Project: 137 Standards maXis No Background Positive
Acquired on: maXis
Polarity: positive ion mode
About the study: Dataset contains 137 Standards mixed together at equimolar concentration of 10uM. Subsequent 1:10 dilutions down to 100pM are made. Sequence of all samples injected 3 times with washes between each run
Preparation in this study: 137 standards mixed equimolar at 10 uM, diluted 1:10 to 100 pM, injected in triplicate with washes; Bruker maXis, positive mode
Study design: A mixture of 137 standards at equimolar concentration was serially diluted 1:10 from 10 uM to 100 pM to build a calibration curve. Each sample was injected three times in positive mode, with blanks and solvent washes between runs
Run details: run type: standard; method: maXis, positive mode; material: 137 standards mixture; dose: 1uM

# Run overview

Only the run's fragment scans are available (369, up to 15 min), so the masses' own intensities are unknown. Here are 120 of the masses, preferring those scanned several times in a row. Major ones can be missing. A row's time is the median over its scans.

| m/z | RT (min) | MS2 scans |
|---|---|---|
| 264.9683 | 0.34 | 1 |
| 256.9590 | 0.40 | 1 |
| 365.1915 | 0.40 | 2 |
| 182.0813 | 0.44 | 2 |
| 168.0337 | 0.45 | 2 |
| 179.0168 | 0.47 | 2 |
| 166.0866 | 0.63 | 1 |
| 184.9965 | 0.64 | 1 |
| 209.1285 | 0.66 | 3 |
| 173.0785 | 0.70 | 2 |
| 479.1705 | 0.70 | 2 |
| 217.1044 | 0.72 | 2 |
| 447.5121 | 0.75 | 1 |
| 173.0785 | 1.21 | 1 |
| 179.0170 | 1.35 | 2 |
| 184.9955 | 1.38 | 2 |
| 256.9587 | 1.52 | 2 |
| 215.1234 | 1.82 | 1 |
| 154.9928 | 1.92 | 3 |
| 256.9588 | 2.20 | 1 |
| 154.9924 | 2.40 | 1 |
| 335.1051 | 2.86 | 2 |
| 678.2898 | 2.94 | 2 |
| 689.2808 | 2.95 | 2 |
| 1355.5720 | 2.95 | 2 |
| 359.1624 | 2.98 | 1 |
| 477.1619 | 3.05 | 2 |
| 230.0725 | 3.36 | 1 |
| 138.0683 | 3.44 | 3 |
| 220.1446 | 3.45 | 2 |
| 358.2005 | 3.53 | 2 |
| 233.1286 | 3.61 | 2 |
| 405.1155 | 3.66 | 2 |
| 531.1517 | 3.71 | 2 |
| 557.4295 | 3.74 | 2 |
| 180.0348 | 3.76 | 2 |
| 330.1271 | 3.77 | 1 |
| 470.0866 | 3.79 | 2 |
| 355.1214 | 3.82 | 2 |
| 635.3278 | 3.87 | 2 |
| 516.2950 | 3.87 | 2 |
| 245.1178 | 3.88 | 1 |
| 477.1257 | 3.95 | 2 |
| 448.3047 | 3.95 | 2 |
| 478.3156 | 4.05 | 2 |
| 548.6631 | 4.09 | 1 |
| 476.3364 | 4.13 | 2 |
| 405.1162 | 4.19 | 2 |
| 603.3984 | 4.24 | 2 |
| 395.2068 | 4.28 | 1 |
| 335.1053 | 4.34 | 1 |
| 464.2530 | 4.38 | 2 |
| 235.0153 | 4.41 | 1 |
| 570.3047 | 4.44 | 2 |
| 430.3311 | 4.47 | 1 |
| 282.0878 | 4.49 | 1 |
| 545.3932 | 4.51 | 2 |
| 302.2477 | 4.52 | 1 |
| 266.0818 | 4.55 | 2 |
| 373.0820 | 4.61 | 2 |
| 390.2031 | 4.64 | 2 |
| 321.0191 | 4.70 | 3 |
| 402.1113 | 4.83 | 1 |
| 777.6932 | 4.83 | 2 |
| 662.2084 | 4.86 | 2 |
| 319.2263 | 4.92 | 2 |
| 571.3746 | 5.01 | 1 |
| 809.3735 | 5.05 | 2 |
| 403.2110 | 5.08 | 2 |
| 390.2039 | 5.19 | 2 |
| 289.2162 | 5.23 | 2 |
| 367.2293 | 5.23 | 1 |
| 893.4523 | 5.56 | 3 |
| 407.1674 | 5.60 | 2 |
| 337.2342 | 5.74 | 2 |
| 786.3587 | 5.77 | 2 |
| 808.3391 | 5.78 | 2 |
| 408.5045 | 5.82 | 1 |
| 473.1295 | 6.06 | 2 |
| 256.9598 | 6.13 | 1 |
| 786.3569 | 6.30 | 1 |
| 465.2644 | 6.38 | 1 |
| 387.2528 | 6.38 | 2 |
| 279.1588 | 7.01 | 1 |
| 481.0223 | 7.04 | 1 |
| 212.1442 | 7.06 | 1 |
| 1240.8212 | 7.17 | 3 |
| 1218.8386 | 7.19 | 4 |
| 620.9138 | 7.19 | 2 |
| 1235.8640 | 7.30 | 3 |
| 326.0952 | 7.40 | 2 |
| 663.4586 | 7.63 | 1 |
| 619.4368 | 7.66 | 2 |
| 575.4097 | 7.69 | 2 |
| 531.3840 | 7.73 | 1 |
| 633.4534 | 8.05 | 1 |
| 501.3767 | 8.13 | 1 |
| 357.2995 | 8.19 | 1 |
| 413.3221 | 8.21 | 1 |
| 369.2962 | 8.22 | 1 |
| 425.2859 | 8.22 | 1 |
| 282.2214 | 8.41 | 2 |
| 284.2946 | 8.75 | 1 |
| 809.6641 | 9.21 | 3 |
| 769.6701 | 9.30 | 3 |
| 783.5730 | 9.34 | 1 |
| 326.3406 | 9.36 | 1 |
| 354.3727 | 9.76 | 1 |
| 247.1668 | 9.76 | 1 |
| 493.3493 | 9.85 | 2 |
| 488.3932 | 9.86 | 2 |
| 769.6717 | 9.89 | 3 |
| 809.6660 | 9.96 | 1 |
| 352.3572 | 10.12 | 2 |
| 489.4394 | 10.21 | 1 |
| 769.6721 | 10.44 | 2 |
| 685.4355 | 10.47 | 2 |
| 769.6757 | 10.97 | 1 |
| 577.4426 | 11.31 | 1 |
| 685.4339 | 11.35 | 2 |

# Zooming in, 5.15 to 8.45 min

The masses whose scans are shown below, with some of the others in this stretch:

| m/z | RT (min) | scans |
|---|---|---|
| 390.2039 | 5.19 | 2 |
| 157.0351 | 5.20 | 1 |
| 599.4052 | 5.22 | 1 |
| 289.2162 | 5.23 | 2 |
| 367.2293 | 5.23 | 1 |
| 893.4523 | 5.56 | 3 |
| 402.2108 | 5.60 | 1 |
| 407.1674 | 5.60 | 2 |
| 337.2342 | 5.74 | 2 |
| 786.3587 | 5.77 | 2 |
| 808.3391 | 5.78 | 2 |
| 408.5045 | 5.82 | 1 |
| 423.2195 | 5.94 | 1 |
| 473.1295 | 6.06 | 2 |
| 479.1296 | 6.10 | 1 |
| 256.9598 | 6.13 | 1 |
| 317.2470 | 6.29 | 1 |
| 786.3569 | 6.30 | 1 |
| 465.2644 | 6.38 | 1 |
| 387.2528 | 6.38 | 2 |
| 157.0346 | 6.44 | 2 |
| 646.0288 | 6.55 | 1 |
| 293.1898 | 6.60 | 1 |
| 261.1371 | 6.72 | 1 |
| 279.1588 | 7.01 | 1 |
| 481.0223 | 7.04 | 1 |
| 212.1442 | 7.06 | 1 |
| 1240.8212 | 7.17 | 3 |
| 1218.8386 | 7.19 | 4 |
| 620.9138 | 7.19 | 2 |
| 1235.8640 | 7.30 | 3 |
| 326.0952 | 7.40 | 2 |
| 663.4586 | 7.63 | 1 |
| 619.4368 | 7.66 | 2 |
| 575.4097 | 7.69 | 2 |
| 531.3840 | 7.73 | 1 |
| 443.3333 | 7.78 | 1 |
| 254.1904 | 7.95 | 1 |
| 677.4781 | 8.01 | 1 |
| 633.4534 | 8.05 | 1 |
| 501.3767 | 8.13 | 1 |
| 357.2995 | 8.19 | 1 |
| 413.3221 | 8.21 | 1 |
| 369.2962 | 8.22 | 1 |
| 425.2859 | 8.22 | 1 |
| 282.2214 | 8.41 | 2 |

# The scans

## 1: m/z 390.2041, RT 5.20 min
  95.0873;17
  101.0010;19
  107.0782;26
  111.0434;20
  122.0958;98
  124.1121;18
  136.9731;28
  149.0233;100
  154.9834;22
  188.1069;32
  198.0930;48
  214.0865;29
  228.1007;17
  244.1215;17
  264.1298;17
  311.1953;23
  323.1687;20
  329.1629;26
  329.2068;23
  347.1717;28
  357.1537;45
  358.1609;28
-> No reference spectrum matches. Formula: undetermined. Low-mass fragments fit 124.1121 C8H14N+, 122.0958 C8H12N+, 111.0434 C6H7O2+.

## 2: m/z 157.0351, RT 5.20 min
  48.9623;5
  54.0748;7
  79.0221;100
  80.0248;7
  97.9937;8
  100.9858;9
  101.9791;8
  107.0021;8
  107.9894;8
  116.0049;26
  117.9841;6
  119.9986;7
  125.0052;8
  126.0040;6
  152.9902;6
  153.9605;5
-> Ion formula probably C4H13O2S2+. This spectrum alone may not be enough to confirm it.

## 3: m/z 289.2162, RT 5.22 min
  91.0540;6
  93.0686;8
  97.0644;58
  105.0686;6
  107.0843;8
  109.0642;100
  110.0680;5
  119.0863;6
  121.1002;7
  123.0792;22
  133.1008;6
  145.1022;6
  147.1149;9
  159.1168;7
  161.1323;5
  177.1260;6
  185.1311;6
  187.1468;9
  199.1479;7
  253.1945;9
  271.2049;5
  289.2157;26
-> [M+H]+ of C19H28O2; best candidate, uncertain: Testosterone, CC12CCC(=O)C=C1CCC1C2CCC2(C)C(O)CCC12.
Ranked candidates for C19H28O2 [M+H]+: Testosterone, CC12CCC(=O)C=C1CCC1C2CCC2(C)C(O)CCC12 0.61; CC1CC2C(CCC3=CC(=O)CCC32C)C2CCC(O)C12 0.04; something else 0.35
Assigned peaks: 91.0540 C7H7+; 97.0644 C6H9O+; 109.0642 C7H9O+; 119.0863 C9H11+; 121.1002 C9H13+; 133.1008 C10H13+; 159.1168 C12H15+; 161.1323 C12H17+; 185.1311 C14H17+; 187.1468 C14H19+; 199.1479 C15H19+ (loss of C4H10O2); 253.1945 C19H25+ (loss of 2 H2O); 271.2049 C19H27O+ (loss of H2O); 289.2157 C19H29O2+ (precursor)

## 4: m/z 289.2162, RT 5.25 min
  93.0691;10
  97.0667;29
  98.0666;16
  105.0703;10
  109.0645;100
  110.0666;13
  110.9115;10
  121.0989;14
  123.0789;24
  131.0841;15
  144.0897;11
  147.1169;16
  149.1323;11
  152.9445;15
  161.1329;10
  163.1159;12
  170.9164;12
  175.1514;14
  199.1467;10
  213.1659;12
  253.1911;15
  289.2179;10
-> Ion formula C19H29O2+; adduct and structure open.

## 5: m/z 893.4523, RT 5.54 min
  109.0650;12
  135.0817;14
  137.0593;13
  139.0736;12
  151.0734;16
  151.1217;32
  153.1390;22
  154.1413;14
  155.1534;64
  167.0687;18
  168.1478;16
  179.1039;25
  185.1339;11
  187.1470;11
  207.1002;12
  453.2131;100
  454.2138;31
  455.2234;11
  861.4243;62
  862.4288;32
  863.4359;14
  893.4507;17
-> [M+H]+ of C47H64N4O13; a weak lead is COC1C=COC2(C)Oc3c(C)c(O)c4c(O)c(c(C=NN5CCN(C6CCCC6)CC5)c(O)c4c3C2=O)NC(=O)C(CO)=CC=CC(C)C(O)C(C)C(O)C(C)C(OC(C)=O)C1C or something close to it.
Ranked candidates for C47H64N4O13 [M+H]+: COC1C=COC2(C)Oc3c(C)c(O)c4c(O)c(c(C=NN5CCN(C6CCCC6)CC5)c(O)c4c3C2=O)NC(=O)C(CO)=CC=CC(C)C(O)C(C)C(O)C(C)C(OC(C)=O)C1C 0.05; COC1C=COC2(C)Oc3c(C)c(O)c4c(O)c(c(C=NN5CCN(C6CCCC6)CC5)c(O)c4c3C2=O)NC(=O)C(C)=CC=CC(CO)C(O)C(C)C(O)C(C)C(OC(C)=O)C1C 0.05; COC1C=COC2(C)Oc3c(C)c(O)c4c(O)c(c(C=NN5CCN(C6CCCC6)CC5)c(O)c4c3C2=O)NC(=O)C(C)=CC2OC2C(C)C(O)C(C)C(O)C(C)C(OC(C)=O)C1C 0.03; something else 0.87
Assigned peaks: 109.0650 C7H9O+; 137.0593 C8H9O2+; 139.0736 C6H9N3O+•; 151.0734 C7H9N3O+•; 153.1390 C9H17N2+; 155.1534 C9H19N2+; 167.0687 C7H9N3O2+•; 187.1470 C14H19+; 453.2131 C24H29N4O5+; 861.4243 C46H61N4O12+ (loss of CH4O); 893.4507 C47H65N4O13+ (precursor)

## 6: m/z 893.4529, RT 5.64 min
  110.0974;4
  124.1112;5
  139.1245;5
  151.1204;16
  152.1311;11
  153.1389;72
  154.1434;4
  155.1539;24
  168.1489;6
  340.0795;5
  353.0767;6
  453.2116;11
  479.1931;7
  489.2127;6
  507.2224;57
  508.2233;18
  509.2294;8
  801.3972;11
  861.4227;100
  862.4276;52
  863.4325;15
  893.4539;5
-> Ion formula probably C47H65N4O13+.

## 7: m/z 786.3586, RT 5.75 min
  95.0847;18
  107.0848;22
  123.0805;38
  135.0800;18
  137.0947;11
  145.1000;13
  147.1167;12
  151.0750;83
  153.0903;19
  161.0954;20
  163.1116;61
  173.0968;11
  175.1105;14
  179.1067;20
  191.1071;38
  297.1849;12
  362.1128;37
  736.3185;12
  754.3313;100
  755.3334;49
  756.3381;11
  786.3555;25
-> Neutral formula C43H51N3O11 ([M+H]+); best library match Rifaximin, SMILES O1C=CC(OC)C(C)C(OC(C)=O)C(C)C(O)C(C)C(O)C(C)C=CC=C(C)C(=O)Nc2c(O)c3c(O)c(C)c4c(c3c3nc5cc(C)ccn5c23)C(=O)C1(C)O4.
Assigned peaks: 95.0847 C7H11+; 107.0848 C8H11+; 123.0805 C8H11O+; 135.0800 C9H11O+; 137.0947 C7H11N3+•; 145.1000 C11H13+; 147.1167 C11H15+; 151.0750 C9H11O2+; 153.0903 C9H13O2+; 161.0954 C11H13O+; 163.1116 C11H15O+; 179.1067 C11H15O2+; 191.1071 C12H15O2+; 297.1849 C20H25O2+; 362.1128 C20H16N3O4+; 754.3313 C42H48N3O10+ (loss of CH4O); 786.3555 C43H52N3O11+ (precursor)

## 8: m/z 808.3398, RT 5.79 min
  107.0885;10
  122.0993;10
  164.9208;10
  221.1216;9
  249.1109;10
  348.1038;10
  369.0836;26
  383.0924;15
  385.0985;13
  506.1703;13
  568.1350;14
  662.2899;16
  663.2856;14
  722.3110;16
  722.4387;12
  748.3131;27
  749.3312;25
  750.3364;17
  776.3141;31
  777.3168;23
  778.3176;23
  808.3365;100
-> Elutes with scan 7, and the two masses fit one molecule, C43H51N3O11, as [M+H]+ there and [M+Na]+ here. Likely Rifaximin, COC1C=COC2(C)Oc3c(C)c(O)c4c(O)c(c5c(nc6cc(C)ccn65)c4c3C2=O)NC(=O)C(C)=CC=CC(C)C(O)C(C)C(O)C(C)C(OC(C)=O)C1C (C43H51N3O11, [M+Na]+).

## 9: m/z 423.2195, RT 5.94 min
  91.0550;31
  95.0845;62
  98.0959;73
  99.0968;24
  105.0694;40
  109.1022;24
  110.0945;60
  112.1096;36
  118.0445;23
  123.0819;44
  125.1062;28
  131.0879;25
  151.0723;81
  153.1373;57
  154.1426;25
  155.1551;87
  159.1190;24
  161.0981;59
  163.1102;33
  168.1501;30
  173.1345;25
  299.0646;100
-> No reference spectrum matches. Formula: undetermined. Low-mass fragments fit 105.0694 C8H9+, 98.0959 C6H12N+.

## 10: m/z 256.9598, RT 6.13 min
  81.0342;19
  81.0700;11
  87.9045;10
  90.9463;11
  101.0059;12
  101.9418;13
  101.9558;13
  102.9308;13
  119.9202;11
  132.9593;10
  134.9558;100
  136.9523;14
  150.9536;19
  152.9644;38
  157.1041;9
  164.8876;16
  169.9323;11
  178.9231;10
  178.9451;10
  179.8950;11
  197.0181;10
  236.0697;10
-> Reads as inorganic or metal-containing ion.

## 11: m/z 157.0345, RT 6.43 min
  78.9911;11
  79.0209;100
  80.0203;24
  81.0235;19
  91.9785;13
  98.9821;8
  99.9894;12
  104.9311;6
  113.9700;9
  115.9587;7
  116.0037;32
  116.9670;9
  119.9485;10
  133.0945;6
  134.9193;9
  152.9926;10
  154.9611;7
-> Ion formula C4H13O2S2+; adduct and structure open. A better scan would help confirm this. Some main peaks are unassigned, so the spectrum may be mixed.

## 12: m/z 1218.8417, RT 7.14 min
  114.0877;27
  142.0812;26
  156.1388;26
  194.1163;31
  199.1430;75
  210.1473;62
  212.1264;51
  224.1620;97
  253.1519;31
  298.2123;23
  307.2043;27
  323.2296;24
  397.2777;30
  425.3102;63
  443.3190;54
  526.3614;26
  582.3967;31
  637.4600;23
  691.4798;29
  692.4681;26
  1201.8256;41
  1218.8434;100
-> [M+H]+ of C62H111N11O13; a weak lead is Cyclosporin C, CC=CCC(C)C(O)C1C(=O)NC(C(C)O)C(=O)N(C)CC(=O)N(C)C(CC(C)C)C(=O)NC(C(C)C)C(=O)N(C)C(CC(C)C)C(=O)NC(C)C(=O)NC(C)C(=O)N(C)C(CC(C)C)C(=O)N(C)C(CC(C)C)C(=O)N(C)C(C(C)C)C(=O)N1C or something close to it.
Assigned peaks: 156.1388 C9H18NO+; 194.1163 C11H16NO2+; 199.1430 C10H19N2O2+; 210.1473 C10H18N4O+•; 212.1264 C9H16N4O2+•; 224.1620 C9H18N7+; 253.1519 C9H17N8O+; 298.2123 C15H28N3O3+; 307.2043 C22H27O+; 323.2296 C14H27N8O+; 1218.8434 C62H112N11O13+ (precursor)

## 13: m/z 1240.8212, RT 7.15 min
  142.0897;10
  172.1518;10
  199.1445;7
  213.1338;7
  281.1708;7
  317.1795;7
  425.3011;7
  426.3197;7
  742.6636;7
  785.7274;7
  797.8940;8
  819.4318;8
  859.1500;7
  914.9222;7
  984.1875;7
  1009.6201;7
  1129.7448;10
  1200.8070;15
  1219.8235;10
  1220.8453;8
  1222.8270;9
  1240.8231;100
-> Comes out with scan 12, and the two masses fit one molecule, C62H111N11O13, as [M+H]+ there and [M+Na]+ here. That would make the ion C62H111N11NaO13+.

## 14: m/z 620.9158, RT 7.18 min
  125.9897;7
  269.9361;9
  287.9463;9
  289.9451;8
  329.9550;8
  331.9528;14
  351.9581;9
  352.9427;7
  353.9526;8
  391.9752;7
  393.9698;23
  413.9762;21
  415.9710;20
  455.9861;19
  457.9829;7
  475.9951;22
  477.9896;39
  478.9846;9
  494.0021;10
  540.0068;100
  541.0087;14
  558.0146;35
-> Reads as inorganic or metal-containing ion.

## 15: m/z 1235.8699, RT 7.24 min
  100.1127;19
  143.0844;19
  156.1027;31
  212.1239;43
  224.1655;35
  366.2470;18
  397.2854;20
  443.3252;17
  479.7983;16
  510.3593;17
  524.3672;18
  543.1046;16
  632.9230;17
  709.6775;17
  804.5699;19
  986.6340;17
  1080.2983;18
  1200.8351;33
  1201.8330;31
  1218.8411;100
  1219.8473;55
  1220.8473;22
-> Ion C62H115N12O13+, likely [M+NH4]+ of C62H111N11O13; structure open.
Ranked candidates for C62H111N11O13 [M+NH4]+: Cyclosporin C, CC=CCC(C)C(O)C1C(=O)NC(C(C)O)C(=O)N(C)CC(=O)N(C)C(CC(C)C)C(=O)NC(C(C)C)C(=O)N(C)C(CC(C)C)C(=O)NC(C)C(=O)NC(C)C(=O)N(C)C(CC(C)C)C(=O)N(C)C(CC(C)C)C(=O)N(C)C(C(C)C)C(=O)N1C 0.28; CC=CCC(C)C(O)C1C(=O)NC(CC)C(=O)N(C)CC(=O)N(C)C(CC(C)C)C(=O)NC(C(C)C)C(=O)N(C)C(CC(C)C)C(=O)NC(C)C(=O)NC(C)C(=O)N(C)C(CC(C)C)C(=O)N(C)C(CC(C)C)C(=O)N(C)C(O)(C(C)C)C(=O)N1C 0.08; CC=CCC(C)C(O)C1C(=O)NC(CC)C(=O)N(C)CC(=O)N(C)C(CC(C)C)C(=O)NC(C)(C(C)O)C(=O)N(C)C(CC(C)C)C(=O)NC(C)C(=O)NC(C)C(=O)N(C)C(CC(C)C)C(=O)N(C)C(CC(C)C)C(=O)N(C)C(C(C)C)C(=O)N1C 0.06; CC=CCC(C)C(O)C1C(=O)NC(CC)C(=O)N(C)CC(=O)N(C)C(CC(C)C)C(=O)NC(C(C)C)C(=O)N(C)C(CC(C)C)C(=O)NC(CO)C(=O)NC(C)C(=O)N(C)C(CC(C)C)C(=O)N(C)C(CC(C)C)C(=O)N(C)C(C(C)C)C(=O)N1C 0.06; CC=CC(C)C(O)C1C(=O)NC(C(C)O)C(=O)N(C)CC(=O)N(C)C(CC(C)C)C(=O)NC(C(C)C)C(=O)N(C)C(CC(C)C)C(=O)NC(C)C(=O)NC(C)C(=O)N(C)C(CC(C)C)C(=O)N(C)C(CC(C)C)C(=O)N(C)C(CC(C)C)C(=O)N1C 0.05; something else 0.47
Assigned peaks: 100.1127 C6H14N+; 143.0844 C11H11+; 212.1239 C6H18N3O5+; 366.2470 C17H36NO7+; 397.2854 C25H37N2O2+; 443.3252 C27H43N2O3+; 986.6340 C46H86N10O13+•; 1218.8411 C62H112N11O13+ (loss of NH3); 1219.8473 C62H113N11O13+•

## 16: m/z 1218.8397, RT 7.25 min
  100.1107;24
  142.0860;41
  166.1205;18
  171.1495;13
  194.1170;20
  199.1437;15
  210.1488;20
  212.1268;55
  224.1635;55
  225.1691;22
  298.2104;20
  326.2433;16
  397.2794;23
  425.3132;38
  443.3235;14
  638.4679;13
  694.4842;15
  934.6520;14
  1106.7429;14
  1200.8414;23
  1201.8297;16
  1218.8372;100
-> Ion C62H112N11O13+, likely [M+H]+ of C62H111N11O13; structure open. A better scan would help confirm this.
Ranked candidates for C62H111N11O13 [M+H]+: Cyclosporin C, CC=CCC(C)C(O)C1C(=O)NC(C(C)O)C(=O)N(C)CC(=O)N(C)C(CC(C)C)C(=O)NC(C(C)C)C(=O)N(C)C(CC(C)C)C(=O)NC(C)C(=O)NC(C)C(=O)N(C)C(CC(C)C)C(=O)N(C)C(CC(C)C)C(=O)N(C)C(C(C)C)C(=O)N1C 0.28; [8'-Hydroxy-MeBmt]1-CsA, CCC1NC(=O)C(C(O)C(C)CC=CCO)N(C)C(=O)C(C(C)C)N(C)C(=O)C(CC(C)C)N(C)C(=O)C(CC(C)C)N(C)C(=O)C(C)NC(=O)C(C)NC(=O)C(CC(C)C)N(C)C(=O)C(C(C)C)NC(=O)C(CC(C)C)N(C)C(=O)CN(C)C1=O 0.20; CC=CCC(C)C(O)C1C(=O)NC(CCO)C(=O)N(C)CC(=O)N(C)C(CC(C)C)C(=O)NC(C(C)C)C(=O)N(C)C(CC(C)C)C(=O)NC(C)C(=O)NC(C)C(=O)N(C)C(CC(C)C)C(=O)N(C)C(CC(C)C)C(=O)N(C)C(C(C)C)C(=O)N1C 0.07; CCC1NC(=O)C(C2OC(C)(O)CCC2C)N(C)C(=O)C(C(C)C)N(C)C(=O)C(CC(C)C)N(C)C(=O)C(CC(C)C)N(C)C(=O)C(C)NC(=O)C(C)NC(=O)C(CC(C)C)N(C)C(=O)C(C(C)C)NC(=O)C(CC(C)C)N(C)C(=O)CN(C)C1=O 0.06; CC=CCC(C)C(O)C1C(=O)NC(CC)C(=O)N(C)CC(=O)N(C)C(CC(C)(C)O)C(=O)NC(C(C)C)C(=O)N(C)C(CC(C)C)C(=O)NC(C)C(=O)NC(C)C(=O)N(C)C(CC(C)C)C(=O)N(C)C(CC(C)C)C(=O)N(C)C(C(C)C)C(=O)N1C 0.04; something else 0.35
Assigned peaks: 142.0860 C7H12NO2+; 166.1205 C8H14N4+•; 171.1495 C9H19N2O+; 194.1170 C11H16NO2+; 199.1437 C10H19N2O2+; 210.1488 C12H20NO2+; 224.1635 C13H22NO2+; 298.2104 C13H26N6O2+•; 326.2433 C17H32N3O3+; 425.3132 C23H37N8+; 1218.8372 C62H112N11O13+ (precursor)

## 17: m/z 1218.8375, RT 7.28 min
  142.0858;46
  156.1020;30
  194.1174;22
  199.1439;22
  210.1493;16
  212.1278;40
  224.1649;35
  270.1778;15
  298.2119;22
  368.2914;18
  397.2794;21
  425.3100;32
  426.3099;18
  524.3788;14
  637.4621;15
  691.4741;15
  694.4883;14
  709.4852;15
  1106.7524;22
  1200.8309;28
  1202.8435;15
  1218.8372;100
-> Ion C62H112N11O13+, likely [M+H]+ of C62H111N11O13; structure open. Class: Peptidomimetics.
Assigned peaks: 142.0858 C7H12NO2+; 156.1020 C8H14NO2+; 194.1174 C11H16NO2+; 199.1439 C10H19N2O2+; 210.1493 C12H20NO2+; 212.1278 C11H18NO3+; 224.1649 C13H22NO2+; 270.1778 C9H20N9O+; 298.2119 C15H28N3O3+; 426.3099 C26H40N3O2+; 1106.7524 C55H100N11O12+; 1200.8309 C62H110N11O12+ (loss of H2O); 1218.8372 C62H112N11O13+ (precursor)

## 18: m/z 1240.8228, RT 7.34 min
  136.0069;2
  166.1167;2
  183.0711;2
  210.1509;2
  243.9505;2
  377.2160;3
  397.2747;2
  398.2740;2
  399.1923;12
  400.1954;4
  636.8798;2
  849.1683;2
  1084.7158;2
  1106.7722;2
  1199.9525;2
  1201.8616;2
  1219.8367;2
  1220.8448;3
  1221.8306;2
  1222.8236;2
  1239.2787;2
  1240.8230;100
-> Comes out with scan 12, and the two masses fit one molecule, C62H111N11O13, as [M+H]+ there and [M+Na]+ here. The ion is then C62H111N11NaO13+.

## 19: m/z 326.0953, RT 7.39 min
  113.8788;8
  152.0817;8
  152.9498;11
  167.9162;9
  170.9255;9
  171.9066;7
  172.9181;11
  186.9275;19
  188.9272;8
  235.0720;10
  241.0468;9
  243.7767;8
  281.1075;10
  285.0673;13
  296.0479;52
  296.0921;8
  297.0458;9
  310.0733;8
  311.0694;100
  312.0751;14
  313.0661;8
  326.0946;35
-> Ion formula C17H16N3O2S+; adduct and structure open. A better scan would help confirm this.

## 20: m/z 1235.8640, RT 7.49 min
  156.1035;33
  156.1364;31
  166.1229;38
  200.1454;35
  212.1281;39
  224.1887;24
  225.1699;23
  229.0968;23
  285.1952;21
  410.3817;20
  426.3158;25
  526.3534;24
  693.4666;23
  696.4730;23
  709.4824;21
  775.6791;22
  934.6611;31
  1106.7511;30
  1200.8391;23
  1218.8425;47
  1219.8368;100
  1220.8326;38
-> Ion C62H115N12O13+, likely [M+NH4]+ of C62H111N11O13; structure open. A better scan would help confirm this.
Assigned peaks: 166.1229 C10H16NO+; 212.1281 C11H18NO3+; 225.1699 C11H21N4O+; 229.0968 C13H13N2O2+; 285.1952 C18H25N2O+; 1106.7511 C55H100N11O12+; 1218.8425 C62H112N11O13+ (loss of NH3); 1219.8368 C61H111N12O13+ (loss of CH4)

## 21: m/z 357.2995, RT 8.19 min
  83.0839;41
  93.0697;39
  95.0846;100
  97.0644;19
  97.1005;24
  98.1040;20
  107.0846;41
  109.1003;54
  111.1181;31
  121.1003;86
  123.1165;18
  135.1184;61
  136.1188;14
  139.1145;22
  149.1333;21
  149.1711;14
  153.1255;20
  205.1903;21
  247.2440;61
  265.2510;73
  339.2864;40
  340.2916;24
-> Ion formula C21H41O4+; adduct and structure open. A better scan would help confirm this.

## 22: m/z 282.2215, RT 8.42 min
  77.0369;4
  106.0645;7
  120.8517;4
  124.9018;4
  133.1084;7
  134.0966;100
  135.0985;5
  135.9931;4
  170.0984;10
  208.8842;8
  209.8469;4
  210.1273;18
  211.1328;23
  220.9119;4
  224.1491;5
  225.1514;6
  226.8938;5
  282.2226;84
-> Likely DBDPA, CC(C)(C)c1ccc(Nc2ccc(C(C)(C)C)cc2)cc1 or a close isomer (C20H27N, [M+H]+). Class: Benzene and substituted derivatives.
Ranked candidates for C20H27N [M+H]+: DBDPA, CC(C)(C)c1ccc(Nc2ccc(C(C)(C)C)cc2)cc1 0.47; N-phenyl-4-(2,4,4-trimethylpentan-2-yl)aniline, CC(C)(C)CC(C)(C)c1ccc(Nc2ccccc2)cc1 0.17; something else 0.36
Assigned peaks: 106.0645 C7H8N+; 134.0966 C9H12N+; 210.1273 C15H16N+ (loss of C5H12); 282.2226 C20H28N+ (precursor)

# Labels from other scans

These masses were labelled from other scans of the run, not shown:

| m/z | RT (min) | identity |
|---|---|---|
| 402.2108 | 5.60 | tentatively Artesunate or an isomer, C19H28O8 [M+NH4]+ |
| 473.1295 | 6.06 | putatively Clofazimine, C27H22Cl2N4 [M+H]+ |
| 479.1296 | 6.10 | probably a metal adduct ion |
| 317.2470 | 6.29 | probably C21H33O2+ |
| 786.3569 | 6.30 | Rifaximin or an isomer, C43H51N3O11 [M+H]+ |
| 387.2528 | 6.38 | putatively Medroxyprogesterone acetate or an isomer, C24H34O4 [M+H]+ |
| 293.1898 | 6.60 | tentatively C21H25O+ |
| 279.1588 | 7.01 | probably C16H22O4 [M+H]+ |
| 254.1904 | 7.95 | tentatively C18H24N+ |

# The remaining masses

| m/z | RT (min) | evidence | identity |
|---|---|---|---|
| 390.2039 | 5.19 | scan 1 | unassigned |
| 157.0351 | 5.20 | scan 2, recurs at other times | tentatively C4H13O2S2+ (perhaps background, or a peak's tail) |
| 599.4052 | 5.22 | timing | probably [2M+Na]+ of the molecule that gives 289.2162 (tentatively Testosterone) |
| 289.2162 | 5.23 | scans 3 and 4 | tentatively Testosterone, C19H28O2 [M+H]+ |
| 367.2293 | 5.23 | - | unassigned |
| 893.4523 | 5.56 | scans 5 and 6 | tentatively COC1C=COC2(C)Oc3c(C)c(O)c4c(O)c(c(C=NN5CCN(C6CCCC6)CC5)c(O)c4c3C2=O)NC(=O)C(CO)=CC=CC(C)C(O)C(C)C(O)C(C)C(OC(C)=O)C1C or an isomer, C47H64N4O13 [M+H]+ |
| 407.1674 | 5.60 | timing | probably [M+Na]+ of the molecule that gives 402.2108 (tentatively Artesunate or an isomer) |
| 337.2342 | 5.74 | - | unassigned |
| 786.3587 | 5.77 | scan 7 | putatively Rifaximin, C43H51N3O11 [M+H]+ |
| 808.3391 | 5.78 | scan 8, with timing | probably [M+Na]+ of the molecule that gives 786.3587 (putatively Rifaximin) |
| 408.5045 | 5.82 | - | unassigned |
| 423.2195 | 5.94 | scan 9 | unassigned |
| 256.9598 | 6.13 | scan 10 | probably an inorganic or metal-containing ion |
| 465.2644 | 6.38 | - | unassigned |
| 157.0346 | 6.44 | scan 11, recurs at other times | probably C4H13O2S2+ (the spectrum may be mixed) (perhaps background, or a peak's tail) |
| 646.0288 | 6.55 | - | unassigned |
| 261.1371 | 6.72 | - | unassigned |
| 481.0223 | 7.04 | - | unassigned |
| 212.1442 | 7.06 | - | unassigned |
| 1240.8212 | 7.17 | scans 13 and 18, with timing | probably [M+Na]+ of the molecule that gives 1218.8386 (tentatively Cyclosporin C or an isomer) |
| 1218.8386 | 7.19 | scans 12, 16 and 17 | tentatively Cyclosporin C or an isomer, C62H111N11O13 [M+H]+ |
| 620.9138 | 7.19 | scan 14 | probably an inorganic or metal-containing ion |
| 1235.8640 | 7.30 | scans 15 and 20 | probably C62H111N11O13 [M+NH4]+ |
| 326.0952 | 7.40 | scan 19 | probably C17H16N3O2S+ |
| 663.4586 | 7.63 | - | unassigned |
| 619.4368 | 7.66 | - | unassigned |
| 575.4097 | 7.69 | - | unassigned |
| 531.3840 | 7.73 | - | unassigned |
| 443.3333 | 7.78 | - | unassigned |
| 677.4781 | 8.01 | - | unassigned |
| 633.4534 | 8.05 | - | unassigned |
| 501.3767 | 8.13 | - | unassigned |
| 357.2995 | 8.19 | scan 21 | probably C21H41O4+ |
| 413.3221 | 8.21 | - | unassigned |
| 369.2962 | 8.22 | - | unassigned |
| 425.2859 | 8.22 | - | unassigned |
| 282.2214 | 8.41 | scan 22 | likely DBDPA or an isomer, C20H27N [M+H]+, usually a lab contaminant |

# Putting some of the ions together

- At 5.23 min, 2 masses probably come from one molecule, tentatively Testosterone (C19H28O2): 289.2162 [M+H]+ and 599.4052 [2M+Na]+.
- At 5.60 min, 2 masses probably come from one molecule, tentatively Artesunate or an isomer (C19H28O8): 402.2108 [M+NH4]+ and 407.1674 [M+Na]+.
- At 5.77 min, 2 masses probably come from one molecule, putatively Rifaximin (C43H51N3O11): 786.3587 [M+H]+ and 808.3391 [M+Na]+.
- At 7.19 min, 2 masses probably come from one molecule, tentatively Cyclosporin C or an isomer (C62H111N11O13): 1218.8386 [M+H]+ and 1240.8212 [M+Na]+.